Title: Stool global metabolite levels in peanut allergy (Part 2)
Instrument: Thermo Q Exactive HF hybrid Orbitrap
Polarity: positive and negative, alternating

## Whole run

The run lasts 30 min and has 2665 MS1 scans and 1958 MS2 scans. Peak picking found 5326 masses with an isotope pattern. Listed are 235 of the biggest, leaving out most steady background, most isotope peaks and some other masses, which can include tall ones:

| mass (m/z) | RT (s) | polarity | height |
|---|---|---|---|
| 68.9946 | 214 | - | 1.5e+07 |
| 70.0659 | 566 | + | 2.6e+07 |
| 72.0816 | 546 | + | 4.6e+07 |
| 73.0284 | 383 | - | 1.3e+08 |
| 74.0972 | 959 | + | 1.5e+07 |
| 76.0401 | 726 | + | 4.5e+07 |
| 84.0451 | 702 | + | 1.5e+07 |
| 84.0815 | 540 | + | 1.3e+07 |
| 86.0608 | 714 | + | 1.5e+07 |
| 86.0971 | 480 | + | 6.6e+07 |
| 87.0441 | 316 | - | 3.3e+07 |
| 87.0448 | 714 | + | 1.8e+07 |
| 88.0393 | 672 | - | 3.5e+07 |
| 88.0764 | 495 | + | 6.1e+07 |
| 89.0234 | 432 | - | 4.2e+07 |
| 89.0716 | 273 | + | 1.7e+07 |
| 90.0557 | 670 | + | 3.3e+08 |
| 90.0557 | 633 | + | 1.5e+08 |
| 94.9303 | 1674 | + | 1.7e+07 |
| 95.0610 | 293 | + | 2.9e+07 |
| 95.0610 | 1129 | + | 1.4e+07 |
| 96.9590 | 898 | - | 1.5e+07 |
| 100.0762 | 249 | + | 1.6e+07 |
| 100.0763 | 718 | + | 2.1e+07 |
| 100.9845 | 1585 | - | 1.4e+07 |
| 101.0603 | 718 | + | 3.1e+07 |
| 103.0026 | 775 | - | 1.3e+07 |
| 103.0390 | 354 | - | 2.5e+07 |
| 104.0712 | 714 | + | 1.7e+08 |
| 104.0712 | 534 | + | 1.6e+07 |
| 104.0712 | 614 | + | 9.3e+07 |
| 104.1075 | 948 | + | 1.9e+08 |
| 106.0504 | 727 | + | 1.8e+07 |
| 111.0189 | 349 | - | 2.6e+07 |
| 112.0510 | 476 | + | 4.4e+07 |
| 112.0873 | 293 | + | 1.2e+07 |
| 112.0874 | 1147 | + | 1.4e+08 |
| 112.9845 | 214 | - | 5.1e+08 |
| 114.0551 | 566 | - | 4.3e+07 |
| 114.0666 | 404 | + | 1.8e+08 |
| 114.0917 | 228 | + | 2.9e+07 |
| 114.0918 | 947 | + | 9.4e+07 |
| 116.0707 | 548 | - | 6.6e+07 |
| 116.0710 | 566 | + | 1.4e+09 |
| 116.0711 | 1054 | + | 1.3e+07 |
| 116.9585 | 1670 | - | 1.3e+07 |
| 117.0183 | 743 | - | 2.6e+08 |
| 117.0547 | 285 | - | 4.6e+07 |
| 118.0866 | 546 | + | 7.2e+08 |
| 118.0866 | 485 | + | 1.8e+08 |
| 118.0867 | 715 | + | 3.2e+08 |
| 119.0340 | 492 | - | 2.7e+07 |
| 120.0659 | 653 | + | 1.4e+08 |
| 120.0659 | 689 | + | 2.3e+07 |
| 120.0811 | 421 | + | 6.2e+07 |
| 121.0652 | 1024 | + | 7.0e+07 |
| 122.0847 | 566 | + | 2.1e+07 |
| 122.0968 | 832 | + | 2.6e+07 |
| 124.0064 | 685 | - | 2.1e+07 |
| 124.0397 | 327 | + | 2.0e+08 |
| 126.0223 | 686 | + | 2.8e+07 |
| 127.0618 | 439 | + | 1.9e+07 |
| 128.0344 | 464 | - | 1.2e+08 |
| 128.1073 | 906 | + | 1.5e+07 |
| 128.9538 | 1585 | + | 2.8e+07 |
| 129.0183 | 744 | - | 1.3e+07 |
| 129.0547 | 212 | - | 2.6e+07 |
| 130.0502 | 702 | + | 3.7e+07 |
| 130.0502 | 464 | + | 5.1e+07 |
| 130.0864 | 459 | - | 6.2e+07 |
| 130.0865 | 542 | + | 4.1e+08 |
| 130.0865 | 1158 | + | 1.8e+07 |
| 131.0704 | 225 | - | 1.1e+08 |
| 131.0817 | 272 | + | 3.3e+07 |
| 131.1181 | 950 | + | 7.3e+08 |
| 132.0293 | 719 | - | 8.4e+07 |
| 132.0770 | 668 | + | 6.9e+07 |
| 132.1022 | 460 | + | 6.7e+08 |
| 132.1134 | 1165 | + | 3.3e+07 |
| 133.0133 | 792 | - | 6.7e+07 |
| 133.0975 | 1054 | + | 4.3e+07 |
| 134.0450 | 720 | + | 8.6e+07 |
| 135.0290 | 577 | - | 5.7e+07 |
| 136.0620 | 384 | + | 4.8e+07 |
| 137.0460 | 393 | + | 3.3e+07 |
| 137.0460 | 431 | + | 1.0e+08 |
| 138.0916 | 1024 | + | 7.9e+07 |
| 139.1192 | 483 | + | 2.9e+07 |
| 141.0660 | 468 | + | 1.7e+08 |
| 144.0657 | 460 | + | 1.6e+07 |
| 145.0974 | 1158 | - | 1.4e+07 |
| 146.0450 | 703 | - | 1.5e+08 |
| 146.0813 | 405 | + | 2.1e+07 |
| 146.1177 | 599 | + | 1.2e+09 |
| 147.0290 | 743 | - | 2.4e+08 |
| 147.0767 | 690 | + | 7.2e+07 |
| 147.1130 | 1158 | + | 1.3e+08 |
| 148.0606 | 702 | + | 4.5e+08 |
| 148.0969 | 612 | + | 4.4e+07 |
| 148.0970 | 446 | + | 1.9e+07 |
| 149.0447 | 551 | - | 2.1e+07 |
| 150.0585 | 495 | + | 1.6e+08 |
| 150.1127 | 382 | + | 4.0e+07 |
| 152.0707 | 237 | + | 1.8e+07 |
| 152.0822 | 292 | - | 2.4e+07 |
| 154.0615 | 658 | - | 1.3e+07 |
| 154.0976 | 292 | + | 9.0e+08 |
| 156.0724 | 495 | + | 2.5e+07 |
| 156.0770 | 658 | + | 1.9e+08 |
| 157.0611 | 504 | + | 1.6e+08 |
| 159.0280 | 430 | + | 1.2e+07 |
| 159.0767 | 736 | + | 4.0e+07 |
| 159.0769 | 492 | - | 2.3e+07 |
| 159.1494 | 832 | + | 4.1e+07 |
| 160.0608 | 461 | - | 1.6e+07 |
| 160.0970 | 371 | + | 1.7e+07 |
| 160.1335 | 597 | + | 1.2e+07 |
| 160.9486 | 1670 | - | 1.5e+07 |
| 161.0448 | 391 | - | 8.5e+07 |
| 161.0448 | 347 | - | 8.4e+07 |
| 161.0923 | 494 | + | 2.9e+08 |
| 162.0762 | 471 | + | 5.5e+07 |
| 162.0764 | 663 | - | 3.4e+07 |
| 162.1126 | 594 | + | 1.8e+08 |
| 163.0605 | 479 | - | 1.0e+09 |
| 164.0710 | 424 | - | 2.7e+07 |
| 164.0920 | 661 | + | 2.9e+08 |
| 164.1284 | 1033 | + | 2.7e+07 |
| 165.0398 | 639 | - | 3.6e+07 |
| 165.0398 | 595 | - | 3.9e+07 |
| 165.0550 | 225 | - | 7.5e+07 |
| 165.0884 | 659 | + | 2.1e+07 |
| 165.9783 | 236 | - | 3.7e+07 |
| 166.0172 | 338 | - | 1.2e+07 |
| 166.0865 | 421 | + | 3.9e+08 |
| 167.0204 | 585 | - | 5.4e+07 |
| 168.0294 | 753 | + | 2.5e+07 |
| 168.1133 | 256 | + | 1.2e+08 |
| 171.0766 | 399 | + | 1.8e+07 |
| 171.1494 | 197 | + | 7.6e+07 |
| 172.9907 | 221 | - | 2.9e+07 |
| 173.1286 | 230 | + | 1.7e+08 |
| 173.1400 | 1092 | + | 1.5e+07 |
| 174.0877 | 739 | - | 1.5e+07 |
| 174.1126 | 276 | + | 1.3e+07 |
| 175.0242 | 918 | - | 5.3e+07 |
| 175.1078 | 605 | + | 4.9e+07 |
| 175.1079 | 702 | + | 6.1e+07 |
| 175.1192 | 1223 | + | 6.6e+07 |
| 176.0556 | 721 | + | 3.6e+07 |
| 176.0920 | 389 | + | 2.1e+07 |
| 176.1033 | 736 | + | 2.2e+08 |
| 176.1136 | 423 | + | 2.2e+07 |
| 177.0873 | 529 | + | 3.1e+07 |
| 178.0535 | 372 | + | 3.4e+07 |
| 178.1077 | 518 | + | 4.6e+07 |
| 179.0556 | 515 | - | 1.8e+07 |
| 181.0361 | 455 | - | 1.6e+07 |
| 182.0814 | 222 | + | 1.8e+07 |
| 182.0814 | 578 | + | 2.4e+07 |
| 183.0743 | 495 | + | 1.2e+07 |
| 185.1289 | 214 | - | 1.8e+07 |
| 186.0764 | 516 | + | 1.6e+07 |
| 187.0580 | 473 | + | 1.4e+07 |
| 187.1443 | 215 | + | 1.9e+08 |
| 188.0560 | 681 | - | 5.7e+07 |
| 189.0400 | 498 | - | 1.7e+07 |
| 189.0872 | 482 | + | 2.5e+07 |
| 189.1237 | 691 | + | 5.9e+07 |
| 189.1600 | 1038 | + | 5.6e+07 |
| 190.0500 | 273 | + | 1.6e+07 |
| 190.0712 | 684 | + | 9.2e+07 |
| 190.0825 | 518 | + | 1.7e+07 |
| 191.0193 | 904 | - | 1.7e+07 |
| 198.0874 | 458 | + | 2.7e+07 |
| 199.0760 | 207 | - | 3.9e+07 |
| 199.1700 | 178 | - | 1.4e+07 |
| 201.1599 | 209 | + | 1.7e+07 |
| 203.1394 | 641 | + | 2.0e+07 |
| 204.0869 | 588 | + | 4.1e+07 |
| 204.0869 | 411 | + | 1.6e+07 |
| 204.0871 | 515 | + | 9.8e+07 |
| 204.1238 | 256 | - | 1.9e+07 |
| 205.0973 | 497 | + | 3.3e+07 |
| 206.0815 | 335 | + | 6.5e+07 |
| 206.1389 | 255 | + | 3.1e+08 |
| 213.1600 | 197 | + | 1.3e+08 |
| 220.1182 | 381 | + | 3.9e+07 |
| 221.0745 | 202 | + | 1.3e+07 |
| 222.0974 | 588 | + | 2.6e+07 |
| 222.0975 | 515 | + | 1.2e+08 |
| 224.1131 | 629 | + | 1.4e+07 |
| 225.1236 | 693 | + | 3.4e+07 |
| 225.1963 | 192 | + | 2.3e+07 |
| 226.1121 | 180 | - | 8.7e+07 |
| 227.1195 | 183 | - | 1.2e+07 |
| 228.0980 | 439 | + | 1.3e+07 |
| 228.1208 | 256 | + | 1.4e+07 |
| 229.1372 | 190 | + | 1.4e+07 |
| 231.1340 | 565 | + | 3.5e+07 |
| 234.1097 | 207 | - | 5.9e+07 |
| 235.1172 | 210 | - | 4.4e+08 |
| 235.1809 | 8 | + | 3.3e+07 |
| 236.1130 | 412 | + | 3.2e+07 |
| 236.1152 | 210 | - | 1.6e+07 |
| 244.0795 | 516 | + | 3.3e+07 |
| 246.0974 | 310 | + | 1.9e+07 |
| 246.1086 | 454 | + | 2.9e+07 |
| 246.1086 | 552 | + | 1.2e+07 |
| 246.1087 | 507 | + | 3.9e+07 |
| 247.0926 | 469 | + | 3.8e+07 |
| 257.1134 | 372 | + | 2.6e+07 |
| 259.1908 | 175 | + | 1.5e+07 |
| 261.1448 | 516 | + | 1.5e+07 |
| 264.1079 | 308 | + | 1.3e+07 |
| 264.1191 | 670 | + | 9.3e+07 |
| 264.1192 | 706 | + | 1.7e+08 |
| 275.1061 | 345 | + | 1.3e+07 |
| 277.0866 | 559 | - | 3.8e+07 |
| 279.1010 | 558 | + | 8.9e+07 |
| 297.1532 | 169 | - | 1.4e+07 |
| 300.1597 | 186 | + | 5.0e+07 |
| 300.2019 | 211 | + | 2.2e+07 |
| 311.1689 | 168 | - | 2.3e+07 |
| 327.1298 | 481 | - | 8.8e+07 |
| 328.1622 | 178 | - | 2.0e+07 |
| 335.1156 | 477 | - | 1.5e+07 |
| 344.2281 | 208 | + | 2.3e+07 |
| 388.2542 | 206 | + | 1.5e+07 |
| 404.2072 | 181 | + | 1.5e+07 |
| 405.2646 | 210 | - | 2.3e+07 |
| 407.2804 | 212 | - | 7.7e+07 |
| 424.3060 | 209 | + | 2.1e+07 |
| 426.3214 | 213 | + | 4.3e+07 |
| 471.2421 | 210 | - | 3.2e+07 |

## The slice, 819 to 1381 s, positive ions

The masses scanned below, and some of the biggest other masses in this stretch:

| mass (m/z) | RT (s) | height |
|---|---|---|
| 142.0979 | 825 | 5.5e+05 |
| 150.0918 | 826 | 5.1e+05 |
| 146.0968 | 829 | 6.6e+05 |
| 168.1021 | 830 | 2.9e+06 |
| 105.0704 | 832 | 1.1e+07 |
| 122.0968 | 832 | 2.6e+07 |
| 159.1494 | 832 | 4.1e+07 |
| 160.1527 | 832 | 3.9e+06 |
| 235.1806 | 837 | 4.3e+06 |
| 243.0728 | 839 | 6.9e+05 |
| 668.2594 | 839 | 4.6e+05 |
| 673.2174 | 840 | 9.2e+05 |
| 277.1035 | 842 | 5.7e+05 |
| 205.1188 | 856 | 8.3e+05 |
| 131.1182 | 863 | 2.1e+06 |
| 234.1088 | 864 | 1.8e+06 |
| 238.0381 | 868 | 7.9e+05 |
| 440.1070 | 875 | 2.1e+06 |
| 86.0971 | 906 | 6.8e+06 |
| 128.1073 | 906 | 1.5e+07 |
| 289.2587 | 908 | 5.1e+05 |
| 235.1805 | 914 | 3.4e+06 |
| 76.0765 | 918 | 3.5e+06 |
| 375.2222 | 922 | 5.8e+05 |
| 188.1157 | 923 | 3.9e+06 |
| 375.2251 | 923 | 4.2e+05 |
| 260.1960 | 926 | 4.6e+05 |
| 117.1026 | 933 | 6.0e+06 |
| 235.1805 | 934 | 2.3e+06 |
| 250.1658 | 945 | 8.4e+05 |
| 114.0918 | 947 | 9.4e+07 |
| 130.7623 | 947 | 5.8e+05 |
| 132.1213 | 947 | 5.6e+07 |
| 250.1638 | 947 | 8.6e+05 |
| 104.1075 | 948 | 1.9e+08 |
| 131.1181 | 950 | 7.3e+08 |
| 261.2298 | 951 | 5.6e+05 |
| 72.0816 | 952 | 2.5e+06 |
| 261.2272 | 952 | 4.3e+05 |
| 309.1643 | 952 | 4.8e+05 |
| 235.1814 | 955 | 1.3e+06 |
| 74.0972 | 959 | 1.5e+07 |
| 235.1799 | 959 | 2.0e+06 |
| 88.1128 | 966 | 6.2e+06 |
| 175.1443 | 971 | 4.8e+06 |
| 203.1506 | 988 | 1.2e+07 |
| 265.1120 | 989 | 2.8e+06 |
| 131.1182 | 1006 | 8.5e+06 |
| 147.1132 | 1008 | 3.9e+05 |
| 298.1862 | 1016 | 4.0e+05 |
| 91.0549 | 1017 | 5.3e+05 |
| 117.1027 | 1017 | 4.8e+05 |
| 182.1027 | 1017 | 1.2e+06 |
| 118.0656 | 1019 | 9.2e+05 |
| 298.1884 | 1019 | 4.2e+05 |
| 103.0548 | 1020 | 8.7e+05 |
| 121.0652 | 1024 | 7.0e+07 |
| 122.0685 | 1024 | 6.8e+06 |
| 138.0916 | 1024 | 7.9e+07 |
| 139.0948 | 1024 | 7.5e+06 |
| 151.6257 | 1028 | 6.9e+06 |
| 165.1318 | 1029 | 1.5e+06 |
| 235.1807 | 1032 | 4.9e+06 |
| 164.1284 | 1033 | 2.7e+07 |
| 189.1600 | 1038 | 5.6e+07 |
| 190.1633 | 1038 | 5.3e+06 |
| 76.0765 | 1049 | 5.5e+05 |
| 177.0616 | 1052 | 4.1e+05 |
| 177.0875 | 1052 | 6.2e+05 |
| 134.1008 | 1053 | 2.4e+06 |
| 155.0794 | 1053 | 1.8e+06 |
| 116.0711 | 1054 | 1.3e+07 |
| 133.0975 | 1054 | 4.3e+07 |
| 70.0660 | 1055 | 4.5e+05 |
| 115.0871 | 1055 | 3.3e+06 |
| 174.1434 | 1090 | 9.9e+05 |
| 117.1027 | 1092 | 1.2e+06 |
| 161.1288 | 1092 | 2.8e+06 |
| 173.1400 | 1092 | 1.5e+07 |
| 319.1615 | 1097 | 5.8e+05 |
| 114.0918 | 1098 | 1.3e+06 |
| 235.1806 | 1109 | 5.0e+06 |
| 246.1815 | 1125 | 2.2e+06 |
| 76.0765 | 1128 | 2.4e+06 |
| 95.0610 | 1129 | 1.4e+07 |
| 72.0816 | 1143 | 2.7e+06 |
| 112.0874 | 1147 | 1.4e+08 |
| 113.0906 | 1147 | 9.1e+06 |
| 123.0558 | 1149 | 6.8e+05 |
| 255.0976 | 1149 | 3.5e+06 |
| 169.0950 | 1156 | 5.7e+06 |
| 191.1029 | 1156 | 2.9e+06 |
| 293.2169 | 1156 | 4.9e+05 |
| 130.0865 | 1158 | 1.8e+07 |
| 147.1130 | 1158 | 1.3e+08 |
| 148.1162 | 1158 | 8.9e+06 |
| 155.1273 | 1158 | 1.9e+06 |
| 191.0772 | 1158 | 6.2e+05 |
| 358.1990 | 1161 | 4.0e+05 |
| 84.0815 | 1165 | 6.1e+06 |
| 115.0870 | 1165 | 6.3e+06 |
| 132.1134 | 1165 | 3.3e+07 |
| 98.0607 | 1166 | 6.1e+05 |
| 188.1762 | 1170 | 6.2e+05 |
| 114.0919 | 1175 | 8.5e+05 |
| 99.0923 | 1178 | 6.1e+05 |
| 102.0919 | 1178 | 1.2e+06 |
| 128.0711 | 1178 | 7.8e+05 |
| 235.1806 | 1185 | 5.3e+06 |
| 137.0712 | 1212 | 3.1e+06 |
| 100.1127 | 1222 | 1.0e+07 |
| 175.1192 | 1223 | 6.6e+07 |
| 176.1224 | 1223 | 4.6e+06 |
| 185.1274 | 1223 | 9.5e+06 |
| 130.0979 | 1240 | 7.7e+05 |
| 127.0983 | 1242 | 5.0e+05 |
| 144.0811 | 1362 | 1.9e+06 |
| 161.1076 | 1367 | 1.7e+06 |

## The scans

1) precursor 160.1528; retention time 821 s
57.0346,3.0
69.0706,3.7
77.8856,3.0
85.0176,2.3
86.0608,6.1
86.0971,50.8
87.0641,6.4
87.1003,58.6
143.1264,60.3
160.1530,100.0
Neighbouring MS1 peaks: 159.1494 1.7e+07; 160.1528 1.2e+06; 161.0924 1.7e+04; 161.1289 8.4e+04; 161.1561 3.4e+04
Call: Composition C8H19N2O+; not identified further. The selected precursor is its M+1 isotope peak.

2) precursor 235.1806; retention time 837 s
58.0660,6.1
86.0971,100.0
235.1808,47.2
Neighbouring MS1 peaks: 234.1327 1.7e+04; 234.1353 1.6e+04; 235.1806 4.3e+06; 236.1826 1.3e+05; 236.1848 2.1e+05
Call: C14H23N2O+; most likely C14H22N2O as [M+H]+. No structure assigned.
Peak formulas, by exact mass: 58.0660 C3H8N+ | 86.0971 C5H12N+ | 235.1808 C14H23N2O+ (precursor)

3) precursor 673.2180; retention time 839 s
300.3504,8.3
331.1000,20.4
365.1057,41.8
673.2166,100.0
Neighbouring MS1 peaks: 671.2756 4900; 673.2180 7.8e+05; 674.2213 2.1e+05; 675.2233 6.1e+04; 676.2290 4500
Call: Composition C24H42NaO20+; not identified further. Likely class: Organooxygen compounds.
Candidates for C24H42O20 [M+Na]+, with the chance of each: 0.12 OCC1OC(OCC2OC(OC3C(OC4(CO)OC(CO)C(O)C4O)OC(CO)C(O)C3O)C(O)CC2O)C(O)C(O)C1O | 0.05 CC1OC(OC2C(O)C(CO)OC(OCC3OC(O)C(O)C(O)C3O)C2O)C(O)C(O)C1OC1OC(CO)C(O)C(O)C1O | 0.04 OCC1CC(O)C(O)C(OC2C(CO)OC(OC3C(CO)OC(OC4OC(CO)C(O)C(O)C4O)C(O)C3O)C(O)C2O)O1 | 0.79 not listed
Peak formulas, by exact mass: 331.1000 C12H20NaO9+ | 365.1057 C12H22NaO11+ | 673.2166 C24H42NaO20+ (precursor)

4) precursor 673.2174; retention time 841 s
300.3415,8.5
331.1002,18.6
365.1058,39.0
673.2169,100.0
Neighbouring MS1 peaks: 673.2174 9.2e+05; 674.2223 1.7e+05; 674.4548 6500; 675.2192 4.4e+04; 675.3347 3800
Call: Composition C24H42NaO20+; not identified further. Likely class: Organooxygen compounds.
Peak formulas, by exact mass: 331.1002 C12H20NaO9+ | 365.1058 C12H22NaO11+ | 673.2169 C24H42NaO20+ (precursor)

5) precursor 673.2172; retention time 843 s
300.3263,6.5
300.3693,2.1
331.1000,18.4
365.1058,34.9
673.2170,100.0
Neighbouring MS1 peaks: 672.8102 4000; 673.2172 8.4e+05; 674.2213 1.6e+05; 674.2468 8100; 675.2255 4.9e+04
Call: C24H42NaO20+; most likely C24H42O20 as [M+Na]+. No structure assigned. Likely class: Organooxygen compounds.
Peak formulas, by exact mass: 331.1000 C12H20NaO9+ | 365.1058 C12H22NaO11+ | 673.2170 C24H42NaO20+ (precursor)

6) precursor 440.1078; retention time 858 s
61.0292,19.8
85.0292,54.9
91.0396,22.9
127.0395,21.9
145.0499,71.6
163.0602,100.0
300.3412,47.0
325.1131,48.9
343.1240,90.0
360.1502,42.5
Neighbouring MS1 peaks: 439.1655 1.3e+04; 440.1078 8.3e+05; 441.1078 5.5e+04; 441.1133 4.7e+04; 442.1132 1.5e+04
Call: Composition C12H26NO14S+; not identified further. Likely class: Organooxygen compounds.
Peak formulas, by exact mass: 61.0292 C2H5O2+ | 85.0292 C4H5O2+ | 91.0396 C3H7O3+ | 127.0395 C6H7O3+ | 145.0499 C6H9O4+ | 163.0602 C6H11O5+ | 343.1240 C12H23O11+ loss of H3NO3S | 360.1502 C12H26NO11+ loss of SO3

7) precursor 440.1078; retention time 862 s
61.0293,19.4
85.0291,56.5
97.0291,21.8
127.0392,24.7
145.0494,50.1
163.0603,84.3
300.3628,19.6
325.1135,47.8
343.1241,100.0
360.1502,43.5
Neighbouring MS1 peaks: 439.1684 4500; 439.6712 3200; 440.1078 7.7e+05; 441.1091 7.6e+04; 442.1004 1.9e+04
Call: Composition C12H26NO14S+; not identified further. Likely class: Organooxygen compounds.
Peak formulas, by exact mass: 61.0293 C2H5O2+ | 85.0291 C4H5O2+ | 97.0291 C5H5O2+ | 127.0392 C6H7O3+ | 145.0494 C6H9O4+ | 163.0603 C6H11O5+ | 343.1241 C12H23O11+ loss of H3NO3S | 360.1502 C12H26NO11+ loss of SO3

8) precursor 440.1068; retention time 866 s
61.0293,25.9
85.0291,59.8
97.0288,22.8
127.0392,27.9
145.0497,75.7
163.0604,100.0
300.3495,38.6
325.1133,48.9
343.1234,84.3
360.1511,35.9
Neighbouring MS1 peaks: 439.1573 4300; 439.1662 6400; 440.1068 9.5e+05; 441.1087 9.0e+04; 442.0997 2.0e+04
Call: Composition C12H26NO14S+; not identified further. Likely class: Organooxygen compounds.
Peak formulas, by exact mass: 61.0293 C2H5O2+ | 85.0291 C4H5O2+ | 97.0288 C5H5O2+ | 127.0392 C6H7O3+ | 145.0497 C6H9O4+ | 163.0604 C6H11O5+ | 343.1234 C12H23O11+ loss of H3NO3S | 360.1511 C12H26NO11+ loss of SO3

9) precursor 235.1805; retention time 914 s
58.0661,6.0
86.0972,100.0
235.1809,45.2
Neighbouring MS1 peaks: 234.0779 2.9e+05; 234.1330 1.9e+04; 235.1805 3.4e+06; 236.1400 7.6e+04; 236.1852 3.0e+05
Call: C14H23N2O+; most likely C14H22N2O as [M+H]+. No structure assigned.
Peak formulas, by exact mass: 58.0661 C3H8N+ | 86.0972 C5H12N+ | 235.1809 C14H23N2O+ (precursor)

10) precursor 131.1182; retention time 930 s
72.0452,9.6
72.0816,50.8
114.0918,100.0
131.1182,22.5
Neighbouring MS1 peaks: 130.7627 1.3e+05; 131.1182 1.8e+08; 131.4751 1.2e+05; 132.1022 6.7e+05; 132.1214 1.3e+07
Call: Tentatively N-acetylputrescine, CC(=O)NCCCCN (C6H14N2O, [M+H]+). Likely class: Carboximidic acids and derivatives.
Candidates for C6H14N2O [M+H]+, with the chance of each: 0.53 N-acetylputrescine, CC(=O)NCCCCN | 0.47 not listed
Peak formulas, by exact mass: 72.0452 C3H6NO+ loss of C3H9N | 72.0816 C4H10N+ loss of C2H5NO | 114.0918 C6H12NO+ loss of NH3 | 131.1182 C6H15N2O+ (precursor)

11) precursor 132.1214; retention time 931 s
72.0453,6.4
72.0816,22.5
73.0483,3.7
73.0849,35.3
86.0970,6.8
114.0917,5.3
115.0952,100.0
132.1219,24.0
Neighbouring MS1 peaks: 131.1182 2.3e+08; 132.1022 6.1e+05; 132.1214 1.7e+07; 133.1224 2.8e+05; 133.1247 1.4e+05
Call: Composition C6H15N2O+; not identified further. The selected precursor is its M+1 isotope peak.

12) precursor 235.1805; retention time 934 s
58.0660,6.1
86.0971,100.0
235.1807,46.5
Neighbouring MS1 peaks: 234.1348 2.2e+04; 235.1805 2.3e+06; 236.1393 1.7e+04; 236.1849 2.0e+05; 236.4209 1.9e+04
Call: C14H23N2O+; most likely C14H22N2O as [M+H]+. No structure assigned.
Peak formulas, by exact mass: 58.0660 C3H8N+ | 86.0971 C5H12N+ | 235.1807 C14H23N2O+ (precursor)

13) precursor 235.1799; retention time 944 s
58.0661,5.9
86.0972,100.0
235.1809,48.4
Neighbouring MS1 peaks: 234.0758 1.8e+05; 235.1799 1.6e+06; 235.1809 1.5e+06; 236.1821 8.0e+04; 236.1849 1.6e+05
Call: C14H23N2O+; most likely C14H22N2O as [M+H]+. No structure assigned.
Peak formulas, by exact mass: 58.0661 C3H8N+ | 86.0972 C5H12N+ | 235.1809 C14H23N2O+ (precursor)

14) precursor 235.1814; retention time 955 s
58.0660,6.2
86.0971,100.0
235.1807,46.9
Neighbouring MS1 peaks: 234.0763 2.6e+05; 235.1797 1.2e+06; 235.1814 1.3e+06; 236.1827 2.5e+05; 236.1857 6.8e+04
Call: C14H23N2O+; most likely C14H22N2O as [M+H]+. No structure assigned.
Peak formulas, by exact mass: 58.0660 C3H8N+ | 86.0971 C5H12N+ | 235.1807 C14H23N2O+ (precursor)

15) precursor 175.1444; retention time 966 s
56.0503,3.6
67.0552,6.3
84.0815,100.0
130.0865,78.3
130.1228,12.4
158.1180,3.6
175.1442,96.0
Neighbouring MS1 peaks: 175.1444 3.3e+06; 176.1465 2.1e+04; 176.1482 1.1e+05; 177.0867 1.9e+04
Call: Likely N6,N6-Dimethyllysine, CN(C)CCCCC(N)C(=O)O (C8H18N2O2, [M+H]+). Likely class: Carboxylic acids and derivatives.
Candidates for C8H18N2O2 [M+H]+, with the chance of each: 0.78 N6,N6-Dimethyllysine, CN(C)CCCCC(N)C(=O)O | 0.22 not listed
Peak formulas, by exact mass: 67.0552 C5H7+ | 84.0815 C5H10N+ loss of C3H9NO2 | 130.0865 C6H12NO2+ loss of C2H7N | 130.1228 C7H16NO+ loss of CH3NO | 175.1442 C8H19N2O2+ (precursor)

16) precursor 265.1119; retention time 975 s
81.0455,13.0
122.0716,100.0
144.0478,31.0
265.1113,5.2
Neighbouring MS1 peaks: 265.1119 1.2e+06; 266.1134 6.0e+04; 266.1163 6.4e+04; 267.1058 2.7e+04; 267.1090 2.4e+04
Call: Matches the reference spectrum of Thiamine. Formula C12H17N4OS, ion [M]+, structure [n+]1(Cc2cnc(C)[nH]c2=N)csc(CCO)c1C. (Organoheterocyclic compounds > Diazines).
Peak formulas, by exact mass: 81.0455 C4H5N2+ | 122.0716 C6H8N3+ | 144.0478 C6H10NOS+ | 265.1113 C12H17N4OS+ (precursor)

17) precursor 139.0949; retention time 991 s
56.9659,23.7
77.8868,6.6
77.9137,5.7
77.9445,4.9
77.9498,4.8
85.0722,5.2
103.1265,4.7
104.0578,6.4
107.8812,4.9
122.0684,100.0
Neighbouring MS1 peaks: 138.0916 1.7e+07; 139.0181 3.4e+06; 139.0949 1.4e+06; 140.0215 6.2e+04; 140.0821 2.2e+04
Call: Mass differences fit NH3 to 122.0684. Candidate ion formulas, none certain: C4H12N4Na+ 0.11. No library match. The spectrum may be mixed.

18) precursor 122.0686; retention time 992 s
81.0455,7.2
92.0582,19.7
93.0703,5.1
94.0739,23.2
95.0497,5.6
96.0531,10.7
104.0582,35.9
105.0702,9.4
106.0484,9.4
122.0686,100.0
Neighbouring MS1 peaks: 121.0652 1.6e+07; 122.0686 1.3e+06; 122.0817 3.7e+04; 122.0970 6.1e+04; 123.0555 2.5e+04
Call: Ion formula probably C8H9O+. The selected precursor is its M+1 isotope peak.

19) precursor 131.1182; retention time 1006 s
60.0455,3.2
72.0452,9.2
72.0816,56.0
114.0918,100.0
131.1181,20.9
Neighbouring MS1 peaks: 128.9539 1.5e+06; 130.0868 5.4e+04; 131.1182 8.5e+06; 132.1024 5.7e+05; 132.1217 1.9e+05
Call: C6H15N2O+; most likely C6H14N2O as [M+H]+. No structure assigned. Likely class: Carboximidic acids and derivatives.
Candidates for C6H14N2O [M+H]+, with the chance of each: 0.50 N-acetylputrescine, CC(=O)NCCCCN | 0.50 not listed
Peak formulas, by exact mass: 72.0452 C3H6NO+ loss of C3H9N | 72.0816 C4H10N+ loss of C2H5NO | 114.0918 C6H12NO+ loss of NH3 | 131.1181 C6H15N2O+ (precursor)

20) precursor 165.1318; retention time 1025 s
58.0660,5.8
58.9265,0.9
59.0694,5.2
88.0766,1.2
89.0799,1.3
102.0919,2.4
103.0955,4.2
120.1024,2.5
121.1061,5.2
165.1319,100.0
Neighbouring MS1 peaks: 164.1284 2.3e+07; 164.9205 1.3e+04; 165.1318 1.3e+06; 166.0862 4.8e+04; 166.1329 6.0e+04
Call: Composition C7H18NO3+; not identified further. The selected precursor is its M+1 isotope peak.

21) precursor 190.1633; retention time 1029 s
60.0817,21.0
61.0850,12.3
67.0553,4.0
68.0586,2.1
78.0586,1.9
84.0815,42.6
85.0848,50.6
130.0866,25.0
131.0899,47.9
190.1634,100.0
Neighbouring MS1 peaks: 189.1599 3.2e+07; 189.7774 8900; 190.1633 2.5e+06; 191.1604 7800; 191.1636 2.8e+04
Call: Composition C9H21N2O2+; not identified further. The selected precursor is its M+1 isotope peak.

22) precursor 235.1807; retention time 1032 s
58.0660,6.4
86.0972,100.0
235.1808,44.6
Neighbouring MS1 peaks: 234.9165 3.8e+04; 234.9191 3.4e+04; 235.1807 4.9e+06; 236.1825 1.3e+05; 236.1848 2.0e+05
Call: C14H23N2O+; most likely C14H22N2O as [M+H]+. No structure assigned.
Peak formulas, by exact mass: 58.0660 C3H8N+ | 86.0972 C5H12N+ | 235.1808 C14H23N2O+ (precursor)

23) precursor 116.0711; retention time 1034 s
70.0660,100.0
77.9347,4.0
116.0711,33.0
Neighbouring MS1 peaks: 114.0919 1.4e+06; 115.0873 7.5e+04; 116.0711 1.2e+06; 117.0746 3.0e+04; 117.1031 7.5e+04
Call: C5H10NO2+; most likely C5H9NO2 as [M+H]+. No structure assigned. Likely class: Carboxylic acids and derivatives.
Candidates for C5H9NO2 [M+H]+, with the chance of each: 0.45 Proline, O=C(O)C1CCCN1 | 0.03 Allylglycine, C=CCC(N)C(=O)O | 0.52 not listed
Peak formulas, by exact mass: 70.0660 C4H8N+ loss of CH2O2 | 116.0711 C5H10NO2+ (precursor)

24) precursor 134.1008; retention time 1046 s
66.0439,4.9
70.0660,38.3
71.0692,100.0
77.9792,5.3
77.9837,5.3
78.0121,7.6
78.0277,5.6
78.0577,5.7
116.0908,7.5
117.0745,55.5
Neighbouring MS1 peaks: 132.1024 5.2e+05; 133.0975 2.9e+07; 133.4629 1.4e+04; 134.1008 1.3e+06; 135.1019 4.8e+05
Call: Mass differences fit NH3 to 117.0745. No formula scored well. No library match.

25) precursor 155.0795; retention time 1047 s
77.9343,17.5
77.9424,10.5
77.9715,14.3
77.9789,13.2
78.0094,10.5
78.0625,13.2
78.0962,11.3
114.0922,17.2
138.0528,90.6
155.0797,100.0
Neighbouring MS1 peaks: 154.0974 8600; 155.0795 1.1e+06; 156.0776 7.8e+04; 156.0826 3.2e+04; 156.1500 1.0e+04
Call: Ion formula probably C5H12N2NaO2+. This scan alone may not settle the call.

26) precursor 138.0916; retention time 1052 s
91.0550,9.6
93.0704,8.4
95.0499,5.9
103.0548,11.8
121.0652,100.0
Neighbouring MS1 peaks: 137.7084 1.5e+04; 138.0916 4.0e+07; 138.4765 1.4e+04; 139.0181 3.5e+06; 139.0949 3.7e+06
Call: Composition C8H12NO+; not identified further. Likely class: Benzene and substituted derivatives.
Peak formulas, by exact mass: 91.0550 C7H7+ loss of CH5NO | 93.0704 C7H9+ loss of CH3NO | 95.0499 C6H7O+ loss of C2H5N | 103.0548 C8H7+ loss of H2O + NH3 | 121.0652 C8H9O+ loss of NH3

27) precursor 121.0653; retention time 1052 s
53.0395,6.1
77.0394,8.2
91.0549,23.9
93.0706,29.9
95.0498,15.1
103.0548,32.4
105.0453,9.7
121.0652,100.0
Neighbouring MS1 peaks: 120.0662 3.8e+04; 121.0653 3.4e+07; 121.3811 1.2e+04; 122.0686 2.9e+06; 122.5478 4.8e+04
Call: Elutes with scan 26, and the two masses fit one molecule, C8H8O, as [M+NH4]+ there and [M+H]+ here. So this ion is probably C8H9O+.
Peak formulas, by exact mass: 53.0395 C4H5+ loss of C4H4O | 77.0394 C6H5+ loss of C2H4O | 91.0549 C7H7+ loss of CH2O | 93.0706 C7H9+ loss of CO | 95.0498 C6H7O+ loss of C2H2 | 103.0548 C8H7+ loss of H2O | 121.0652 C8H9O+ (precursor)

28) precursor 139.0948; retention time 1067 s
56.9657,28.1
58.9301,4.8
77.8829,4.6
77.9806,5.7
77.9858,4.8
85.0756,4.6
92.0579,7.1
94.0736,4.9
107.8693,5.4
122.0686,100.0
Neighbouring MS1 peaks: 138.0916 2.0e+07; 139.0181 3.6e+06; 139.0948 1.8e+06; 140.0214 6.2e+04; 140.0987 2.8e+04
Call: Ion formula probably C8H12NO+. The selected precursor is its M+1 isotope peak. The spectrum may be mixed.

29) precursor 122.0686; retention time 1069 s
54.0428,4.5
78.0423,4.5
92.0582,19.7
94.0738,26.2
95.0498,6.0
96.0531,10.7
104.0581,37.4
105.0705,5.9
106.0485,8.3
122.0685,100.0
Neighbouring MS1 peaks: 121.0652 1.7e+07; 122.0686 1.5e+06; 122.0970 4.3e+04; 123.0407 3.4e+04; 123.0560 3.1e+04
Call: Mass differences fit H2O to 104.0581, CO to 94.0738, CH2O to 92.0582. No formula scored well. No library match.

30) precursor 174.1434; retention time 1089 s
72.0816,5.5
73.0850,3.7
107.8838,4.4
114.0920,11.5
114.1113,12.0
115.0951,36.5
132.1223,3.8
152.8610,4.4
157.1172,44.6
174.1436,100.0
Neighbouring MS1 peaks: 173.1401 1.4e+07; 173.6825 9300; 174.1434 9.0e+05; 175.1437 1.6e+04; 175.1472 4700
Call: Mass differences fit NH3 to 157.1172. No formula scored well. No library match.

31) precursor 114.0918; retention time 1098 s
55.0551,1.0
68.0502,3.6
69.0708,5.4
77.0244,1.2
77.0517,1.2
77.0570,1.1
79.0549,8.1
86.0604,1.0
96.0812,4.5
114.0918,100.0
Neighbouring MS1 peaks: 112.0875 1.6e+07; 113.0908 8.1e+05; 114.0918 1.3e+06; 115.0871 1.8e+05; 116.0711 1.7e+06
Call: Composition C6H12NO+; not identified further.
Peak formulas, by exact mass: 55.0551 C4H7+ loss of C2H5NO | 68.0502 C4H6N+ loss of C2H6O | 69.0708 C5H9+ loss of CH3NO | 79.0549 C6H7+ loss of H2O + NH3 | 86.0604 C4H8NO+ loss of C2H4 | 96.0812 C6H10N+ loss of H2O | 114.0918 C6H12NO+ (precursor)

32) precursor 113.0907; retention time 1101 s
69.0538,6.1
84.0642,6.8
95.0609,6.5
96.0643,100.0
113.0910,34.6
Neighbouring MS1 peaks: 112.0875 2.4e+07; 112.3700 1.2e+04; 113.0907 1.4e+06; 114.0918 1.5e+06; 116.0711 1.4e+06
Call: Mass differences fit NH3 to 96.0643. No formula scored well. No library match.

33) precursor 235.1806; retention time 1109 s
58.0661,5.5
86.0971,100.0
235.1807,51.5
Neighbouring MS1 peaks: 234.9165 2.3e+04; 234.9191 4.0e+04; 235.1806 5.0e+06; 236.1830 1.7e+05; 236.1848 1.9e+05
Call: C14H23N2O+; most likely C14H22N2O as [M+H]+. No structure assigned.
Peak formulas, by exact mass: 58.0661 C3H8N+ | 86.0971 C5H12N+ | 235.1807 C14H23N2O+ (precursor)

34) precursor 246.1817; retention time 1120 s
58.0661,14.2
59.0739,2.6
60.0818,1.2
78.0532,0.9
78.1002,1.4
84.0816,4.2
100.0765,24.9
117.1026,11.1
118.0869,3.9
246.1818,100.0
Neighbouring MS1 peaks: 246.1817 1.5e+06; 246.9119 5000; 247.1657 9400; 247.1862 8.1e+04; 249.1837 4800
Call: Composition C11H24N3O3+; not identified further. Likely class: Carboxylic acids and derivatives.
Candidates for C11H24N3O3 [M]+, with the chance of each: 0.22 C[N+](C)(C)CC(=O)NCCCCC(N)C(=O)O | 0.12 C[N+](C)(C)CC(=O)NC(CCCCN)C(=O)O (in silico) | 0.66 not listed
Peak formulas, by exact mass: 58.0661 C3H8N+ | 60.0818 C3H10N+ | 84.0816 C5H10N+ | 100.0765 C5H10NO+ | 117.1026 C5H13N2O+ | 118.0869 C5H12NO2+ | 246.1818 C11H24N3O3+ (precursor)

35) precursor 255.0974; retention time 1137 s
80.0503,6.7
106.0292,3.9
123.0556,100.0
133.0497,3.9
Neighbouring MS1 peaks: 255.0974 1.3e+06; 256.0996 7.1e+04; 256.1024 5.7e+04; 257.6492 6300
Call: [M]+ of Nicotinamide riboside (C11H15N2O5); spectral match. NC(=O)c1ccc[n+](C2OC(CO)C(O)C2O)c1. Class: Organooxygen compounds.
Peak formulas, by exact mass: 123.0556 C6H7N2O+ | 133.0497 C5H9O4+

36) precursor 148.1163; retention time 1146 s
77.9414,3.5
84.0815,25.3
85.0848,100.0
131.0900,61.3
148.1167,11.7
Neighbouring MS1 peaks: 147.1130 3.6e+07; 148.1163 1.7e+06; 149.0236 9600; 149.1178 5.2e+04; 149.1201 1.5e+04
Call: Mass differences fit NH3 to 131.0900. No formula scored well. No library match.

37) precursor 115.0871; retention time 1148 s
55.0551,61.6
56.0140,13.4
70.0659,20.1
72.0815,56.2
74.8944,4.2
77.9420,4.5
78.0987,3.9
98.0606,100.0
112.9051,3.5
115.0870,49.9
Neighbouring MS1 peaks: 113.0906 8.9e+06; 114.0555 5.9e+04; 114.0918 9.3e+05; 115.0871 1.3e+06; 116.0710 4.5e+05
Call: C5H11N2O+; most likely C5H10N2O as [M+H]+. No structure assigned.
Candidates for C5H10N2O [M+H]+, with the chance of each: 0.43 pyrrolidine-1-carboxamide, NC(=O)N1CCCC1 | 0.04 1,3-diazepan-2-one, O=C1NCCCCN1 | 0.53 not listed
Peak formulas, by exact mass: 55.0551 C4H7+ loss of CH4N2O | 56.0140 C2H2NO+ loss of C3H9N | 70.0659 C4H8N+ loss of CH3NO | 72.0815 C4H10N+ loss of HNCO | 98.0606 C5H8NO+ loss of NH3 | 115.0870 C5H11N2O+ (precursor)

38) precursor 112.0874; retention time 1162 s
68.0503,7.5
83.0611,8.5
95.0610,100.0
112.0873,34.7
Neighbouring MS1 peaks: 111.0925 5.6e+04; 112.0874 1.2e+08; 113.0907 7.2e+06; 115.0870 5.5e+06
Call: [M+H]+ of C5H9N3: Histamine, NCCc1c[nH]cn1, or an isomer much like it. Likely class: Organonitrogen compounds.
Candidates for C5H9N3 [M+H]+, with the chance of each: 0.48 Histamine, NCCc1c[nH]cn1 | 0.52 not listed
Peak formulas, by exact mass: 68.0503 C4H6N+ loss of CH4N2 | 83.0611 C4H7N2+ loss of CH3N | 95.0610 C5H7N2+ loss of NH3 | 112.0873 C5H10N3+ (precursor)

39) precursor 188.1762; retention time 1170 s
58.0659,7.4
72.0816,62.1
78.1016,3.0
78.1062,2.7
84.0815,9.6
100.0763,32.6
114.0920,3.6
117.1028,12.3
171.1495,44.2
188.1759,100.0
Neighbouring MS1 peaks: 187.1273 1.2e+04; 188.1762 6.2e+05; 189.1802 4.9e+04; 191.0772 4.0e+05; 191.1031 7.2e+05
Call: Likely N8-Acetylspermidine, CC(=O)NCCCCNCCCN or a close isomer (C9H21N3O, [M+H]+). Likely class: Carboximidic acids and derivatives.
Peak formulas, by exact mass: 58.0659 C3H8N+ | 72.0816 C4H10N+ | 84.0815 C5H10N+ | 100.0763 C5H10NO+ loss of C4H12N2 | 114.0920 C6H12NO+ loss of C3H10N2 | 117.1028 C5H13N2O+ loss of C4H9N | 171.1495 C9H19N2O+ loss of NH3 | 188.1759 C9H22N3O+ (precursor)

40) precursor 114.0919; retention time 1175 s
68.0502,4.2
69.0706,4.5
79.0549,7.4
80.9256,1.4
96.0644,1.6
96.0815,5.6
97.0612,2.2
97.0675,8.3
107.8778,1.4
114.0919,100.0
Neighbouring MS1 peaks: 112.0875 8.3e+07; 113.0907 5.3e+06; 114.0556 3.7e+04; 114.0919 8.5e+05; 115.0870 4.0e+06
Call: C6H12NO+; most likely C6H11NO as [M+H]+. No structure assigned.
Candidates, with the chance of each: 0.46 Caprolactam, OC1=NCCCCC1 as [M+H]+ | 0.07 Aminocaproic acid, NCCCCCC(=O)O as [M+H-H2O]+ | 0.03 Cyclohexanone oxime, ON=C1CCCCC1 as [M+H]+ | 0.44 not listed
Peak formulas, by exact mass: 68.0502 C4H6N+ loss of C2H6O | 69.0706 C5H9+ loss of CH3NO | 79.0549 C6H7+ loss of H2O + NH3 | 96.0815 C6H10N+ loss of H2O | 114.0919 C6H12NO+ (precursor)

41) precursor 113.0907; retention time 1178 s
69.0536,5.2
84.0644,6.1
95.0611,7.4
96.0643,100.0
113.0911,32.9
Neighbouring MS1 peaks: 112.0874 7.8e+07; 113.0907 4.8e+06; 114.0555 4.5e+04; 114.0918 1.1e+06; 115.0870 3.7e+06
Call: Mass differences fit NH3 to 96.0643. No formula scored well. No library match.

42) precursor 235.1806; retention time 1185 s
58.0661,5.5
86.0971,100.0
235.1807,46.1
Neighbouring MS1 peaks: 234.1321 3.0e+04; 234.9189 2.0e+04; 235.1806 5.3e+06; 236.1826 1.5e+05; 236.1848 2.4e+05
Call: C14H23N2O+; most likely C14H22N2O as [M+H]+. No structure assigned.
Peak formulas, by exact mass: 58.0661 C3H8N+ | 86.0971 C5H12N+ | 235.1807 C14H23N2O+ (precursor)

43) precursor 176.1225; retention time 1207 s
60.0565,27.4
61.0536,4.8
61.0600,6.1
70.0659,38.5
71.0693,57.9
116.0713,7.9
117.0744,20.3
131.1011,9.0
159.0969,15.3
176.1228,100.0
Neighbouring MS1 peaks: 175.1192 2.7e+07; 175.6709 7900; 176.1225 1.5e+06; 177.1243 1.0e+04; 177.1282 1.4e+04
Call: Mass differences fit NH3 to 159.0969, CH3NO to 131.1011. Fragments with one fitting formula: 70.0659 C4H8N+. Commonly read as 70.0659 (proline immonium), though other structures fit. No formula scored well. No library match.

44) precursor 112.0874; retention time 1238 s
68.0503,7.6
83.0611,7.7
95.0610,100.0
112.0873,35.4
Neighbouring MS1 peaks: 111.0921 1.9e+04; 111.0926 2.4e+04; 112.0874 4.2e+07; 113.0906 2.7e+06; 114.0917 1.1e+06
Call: [M+H]+ of C5H9N3: Histamine, NCCc1c[nH]cn1, or an isomer much like it. Likely class: Organonitrogen compounds.
Candidates for C5H9N3 [M+H]+, with the chance of each: 0.48 Histamine, NCCc1c[nH]cn1 | 0.52 not listed
Peak formulas, by exact mass: 68.0503 C4H6N+ loss of CH4N2 | 83.0611 C4H7N2+ loss of CH3N | 95.0610 C5H7N2+ loss of NH3 | 112.0873 C5H10N3+ (precursor)

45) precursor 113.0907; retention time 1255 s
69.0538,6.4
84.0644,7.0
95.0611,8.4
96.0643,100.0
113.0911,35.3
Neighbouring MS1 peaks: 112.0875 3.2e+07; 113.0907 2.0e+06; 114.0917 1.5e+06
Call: Mass differences fit NH3 to 96.0643. No formula scored well. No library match.

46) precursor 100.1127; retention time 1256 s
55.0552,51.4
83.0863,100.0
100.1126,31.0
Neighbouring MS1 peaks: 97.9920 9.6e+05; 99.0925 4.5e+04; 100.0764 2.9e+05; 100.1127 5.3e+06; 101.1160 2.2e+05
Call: Composition C6H14N+; not identified further.
Peak formulas, by exact mass: 55.0552 C4H7+ loss of C2H7N | 83.0863 C6H11+ loss of NH3 | 100.1126 C6H14N+ (precursor)

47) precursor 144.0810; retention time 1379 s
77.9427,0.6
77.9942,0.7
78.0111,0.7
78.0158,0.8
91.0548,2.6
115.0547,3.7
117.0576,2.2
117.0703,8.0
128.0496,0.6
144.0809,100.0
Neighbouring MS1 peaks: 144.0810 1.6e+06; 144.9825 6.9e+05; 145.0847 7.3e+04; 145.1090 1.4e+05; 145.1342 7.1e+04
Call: Composition C10H10N+; not identified further.
Peak formulas, by exact mass: 91.0548 C7H7+ loss of C3H3N | 115.0547 C9H7+ loss of CH3N | 117.0576 C8H7N+• | 117.0703 C9H9+ loss of HCN | 128.0496 C9H6N+ loss of CH4 | 144.0809 C10H10N+ (precursor)

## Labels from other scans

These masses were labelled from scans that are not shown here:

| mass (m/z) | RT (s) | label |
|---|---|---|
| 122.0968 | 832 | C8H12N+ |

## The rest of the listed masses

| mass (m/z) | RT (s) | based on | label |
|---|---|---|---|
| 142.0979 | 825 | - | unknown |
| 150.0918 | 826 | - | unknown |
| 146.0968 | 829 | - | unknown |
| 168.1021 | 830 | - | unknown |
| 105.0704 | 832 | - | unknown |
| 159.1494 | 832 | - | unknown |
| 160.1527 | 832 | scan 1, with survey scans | probably an isotope peak of 159.1494 |
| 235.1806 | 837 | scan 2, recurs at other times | probably C14H22N2O [M+H]+ (perhaps background, or a peak's tail) |
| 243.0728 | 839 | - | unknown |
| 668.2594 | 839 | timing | probably [M+NH4]+ of the molecule that gives 673.2174 (C24H42O20) |
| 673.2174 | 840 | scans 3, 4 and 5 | probably C24H42O20 [M+Na]+ |
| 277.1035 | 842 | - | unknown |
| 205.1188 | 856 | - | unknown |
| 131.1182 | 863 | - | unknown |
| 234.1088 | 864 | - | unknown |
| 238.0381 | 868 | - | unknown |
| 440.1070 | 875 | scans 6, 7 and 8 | C12H26NO14S+ |
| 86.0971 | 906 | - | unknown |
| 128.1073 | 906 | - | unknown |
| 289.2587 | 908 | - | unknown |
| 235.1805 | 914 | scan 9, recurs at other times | probably C14H22N2O [M+H]+ (perhaps background, or a peak's tail) |
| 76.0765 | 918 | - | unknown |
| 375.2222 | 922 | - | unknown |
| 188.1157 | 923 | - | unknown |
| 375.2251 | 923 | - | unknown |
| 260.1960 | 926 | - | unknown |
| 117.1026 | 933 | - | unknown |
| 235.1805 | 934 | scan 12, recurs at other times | probably C14H22N2O [M+H]+ (perhaps background, or a peak's tail) |
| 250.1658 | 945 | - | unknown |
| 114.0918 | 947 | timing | probably [M+H-NH3]+ of the molecule that gives 131.1181 (tentatively N-acetylputrescine) |
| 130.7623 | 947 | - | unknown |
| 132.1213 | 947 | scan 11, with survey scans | probably an isotope peak of 131.1181 |
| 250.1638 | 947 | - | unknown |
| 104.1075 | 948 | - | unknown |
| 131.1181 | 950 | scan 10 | tentatively N-acetylputrescine, C6H14N2O [M+H]+ |
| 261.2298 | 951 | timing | probably [2M+H]+ of the molecule that gives 131.1181 (tentatively N-acetylputrescine) |
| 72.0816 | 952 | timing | probably an in-source fragment of the molecule that gives 131.1181 (tentatively N-acetylputrescine) |
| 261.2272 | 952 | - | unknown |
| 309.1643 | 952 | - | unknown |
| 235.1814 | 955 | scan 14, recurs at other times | probably C14H22N2O [M+H]+ (perhaps background, or a peak's tail) |
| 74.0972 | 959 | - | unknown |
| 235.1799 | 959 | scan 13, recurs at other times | probably C14H22N2O [M+H]+ (perhaps background, or a peak's tail) |
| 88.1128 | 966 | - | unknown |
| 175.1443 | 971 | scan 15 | likely N6,N6-Dimethyllysine, C8H18N2O2 [M+H]+ |
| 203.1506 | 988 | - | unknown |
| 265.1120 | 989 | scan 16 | putatively Thiamine, C12H17N4OS [M]+ |
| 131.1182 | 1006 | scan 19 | probably C6H14N2O [M+H]+ |
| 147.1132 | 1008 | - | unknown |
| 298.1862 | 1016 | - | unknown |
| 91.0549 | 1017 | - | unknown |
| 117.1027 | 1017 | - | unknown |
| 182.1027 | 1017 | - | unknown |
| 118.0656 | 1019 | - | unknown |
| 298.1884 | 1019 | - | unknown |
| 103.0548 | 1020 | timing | probably [M+H-H2O]+ of the molecule that gives 138.0916 (C8H8O) |
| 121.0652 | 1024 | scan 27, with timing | probably [M+H]+ of the molecule that gives 138.0916 (C8H8O) |
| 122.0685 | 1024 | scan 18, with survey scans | probably an isotope peak of 121.0652 |
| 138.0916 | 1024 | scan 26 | C8H12NO+, which with 121.0652 and 103.0548 fits [M+NH4]+ of C8H8O |
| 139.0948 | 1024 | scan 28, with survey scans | probably an isotope peak of 138.0916 |
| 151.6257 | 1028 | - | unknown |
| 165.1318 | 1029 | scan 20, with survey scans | probably an isotope peak of 164.1284 |
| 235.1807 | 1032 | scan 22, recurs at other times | probably C14H22N2O [M+H]+ (perhaps background, or a peak's tail) |
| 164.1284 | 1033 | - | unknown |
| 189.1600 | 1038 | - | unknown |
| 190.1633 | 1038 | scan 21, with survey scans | probably an isotope peak of 189.1600 |
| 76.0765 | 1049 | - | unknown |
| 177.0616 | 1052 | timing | probably [M+2Na-H]+ of the molecule that gives 155.0794 (tentatively C5H12N2O2) |
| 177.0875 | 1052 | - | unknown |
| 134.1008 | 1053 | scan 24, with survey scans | probably an isotope peak of 133.0975 |
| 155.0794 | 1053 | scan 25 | tentatively C5H12N2NaO2+, which with 177.0616 fits [M+Na]+ of C5H12N2O2 |
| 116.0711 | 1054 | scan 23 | probably C5H9NO2 [M+H]+ |
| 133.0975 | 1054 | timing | probably [M+NH4]+ of the molecule that gives 116.0711 (C5H9NO2) |
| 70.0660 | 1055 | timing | probably an in-source fragment of the molecule that gives 116.0711 (C5H9NO2) |
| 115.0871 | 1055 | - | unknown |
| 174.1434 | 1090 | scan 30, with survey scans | probably an isotope peak of 173.1400 |
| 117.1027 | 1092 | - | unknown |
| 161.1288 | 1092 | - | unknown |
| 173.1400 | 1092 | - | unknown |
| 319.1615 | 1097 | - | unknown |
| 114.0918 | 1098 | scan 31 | C6H12NO+ |
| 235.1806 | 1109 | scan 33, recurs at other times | probably C14H22N2O [M+H]+ (perhaps background, or a peak's tail) |
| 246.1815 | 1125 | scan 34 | C11H24N3O3+ |
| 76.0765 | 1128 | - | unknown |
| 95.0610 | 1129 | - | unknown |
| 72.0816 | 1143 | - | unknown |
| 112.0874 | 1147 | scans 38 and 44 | Histamine or an isomer, C5H9N3 [M+H]+ |
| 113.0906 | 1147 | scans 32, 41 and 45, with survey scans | probably an isotope peak of 112.0874 |
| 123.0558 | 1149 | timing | probably an in-source fragment of the molecule that gives 255.0976 (putatively Nicotinamide riboside) |
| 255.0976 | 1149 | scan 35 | putatively Nicotinamide riboside, C11H15N2O5 [M]+ |
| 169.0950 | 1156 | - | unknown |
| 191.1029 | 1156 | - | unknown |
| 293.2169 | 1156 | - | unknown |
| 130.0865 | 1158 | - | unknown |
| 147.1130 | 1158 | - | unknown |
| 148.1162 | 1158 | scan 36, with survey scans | probably an isotope peak of 147.1130 |
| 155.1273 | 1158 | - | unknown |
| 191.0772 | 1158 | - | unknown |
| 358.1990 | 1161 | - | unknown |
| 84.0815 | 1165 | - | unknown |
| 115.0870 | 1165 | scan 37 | probably C5H10N2O [M+H]+ |
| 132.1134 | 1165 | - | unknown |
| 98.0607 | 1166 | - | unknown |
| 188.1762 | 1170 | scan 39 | likely N8-Acetylspermidine or an isomer, C9H21N3O [M+H]+ |
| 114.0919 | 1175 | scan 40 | probably C6H11NO [M+H]+ |
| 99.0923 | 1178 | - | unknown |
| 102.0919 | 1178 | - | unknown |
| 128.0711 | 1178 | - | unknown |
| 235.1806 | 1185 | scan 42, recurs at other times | probably C14H22N2O [M+H]+ (perhaps background, or a peak's tail) |
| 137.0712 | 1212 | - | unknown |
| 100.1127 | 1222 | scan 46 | C6H14N+ |
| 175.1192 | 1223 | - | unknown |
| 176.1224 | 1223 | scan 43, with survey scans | probably an isotope peak of 175.1192 |
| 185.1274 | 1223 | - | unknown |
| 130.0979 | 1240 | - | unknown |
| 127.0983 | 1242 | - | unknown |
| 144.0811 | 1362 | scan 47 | C10H10N+ |
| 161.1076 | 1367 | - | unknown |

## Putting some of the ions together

- At 840 s, 2 masses probably come from one molecule, C24H42O20: 673.2174 [M+Na]+ and 668.2594 [M+NH4]+.
- At 950 s, 4 masses probably come from one molecule, tentatively N-acetylputrescine (C6H14N2O): 131.1181 [M+H]+, 261.2298 [2M+H]+, 114.0918 [M+H-NH3]+ and 72.0816 fragment.
- At 1024 s, 3 masses probably come from one molecule, C8H8O: 138.0916 [M+NH4]+, 121.0652 [M+H]+ and 103.0548 [M+H-H2O]+.
- At 1053 s, 2 masses probably come from one molecule, C5H12N2O2: 155.0794 [M+Na]+ and 177.0616 [M+2Na-H]+.
- At 1054 s, 3 masses probably come from one molecule, C5H9NO2: 116.0711 [M+H]+, 133.0975 [M+NH4]+ and 70.0660 fragment.
- At 1149 s, 2 masses probably come from one molecule, putatively Nicotinamide riboside (C11H15N2O5): 255.0976 [M]+ and 123.0558 fragment.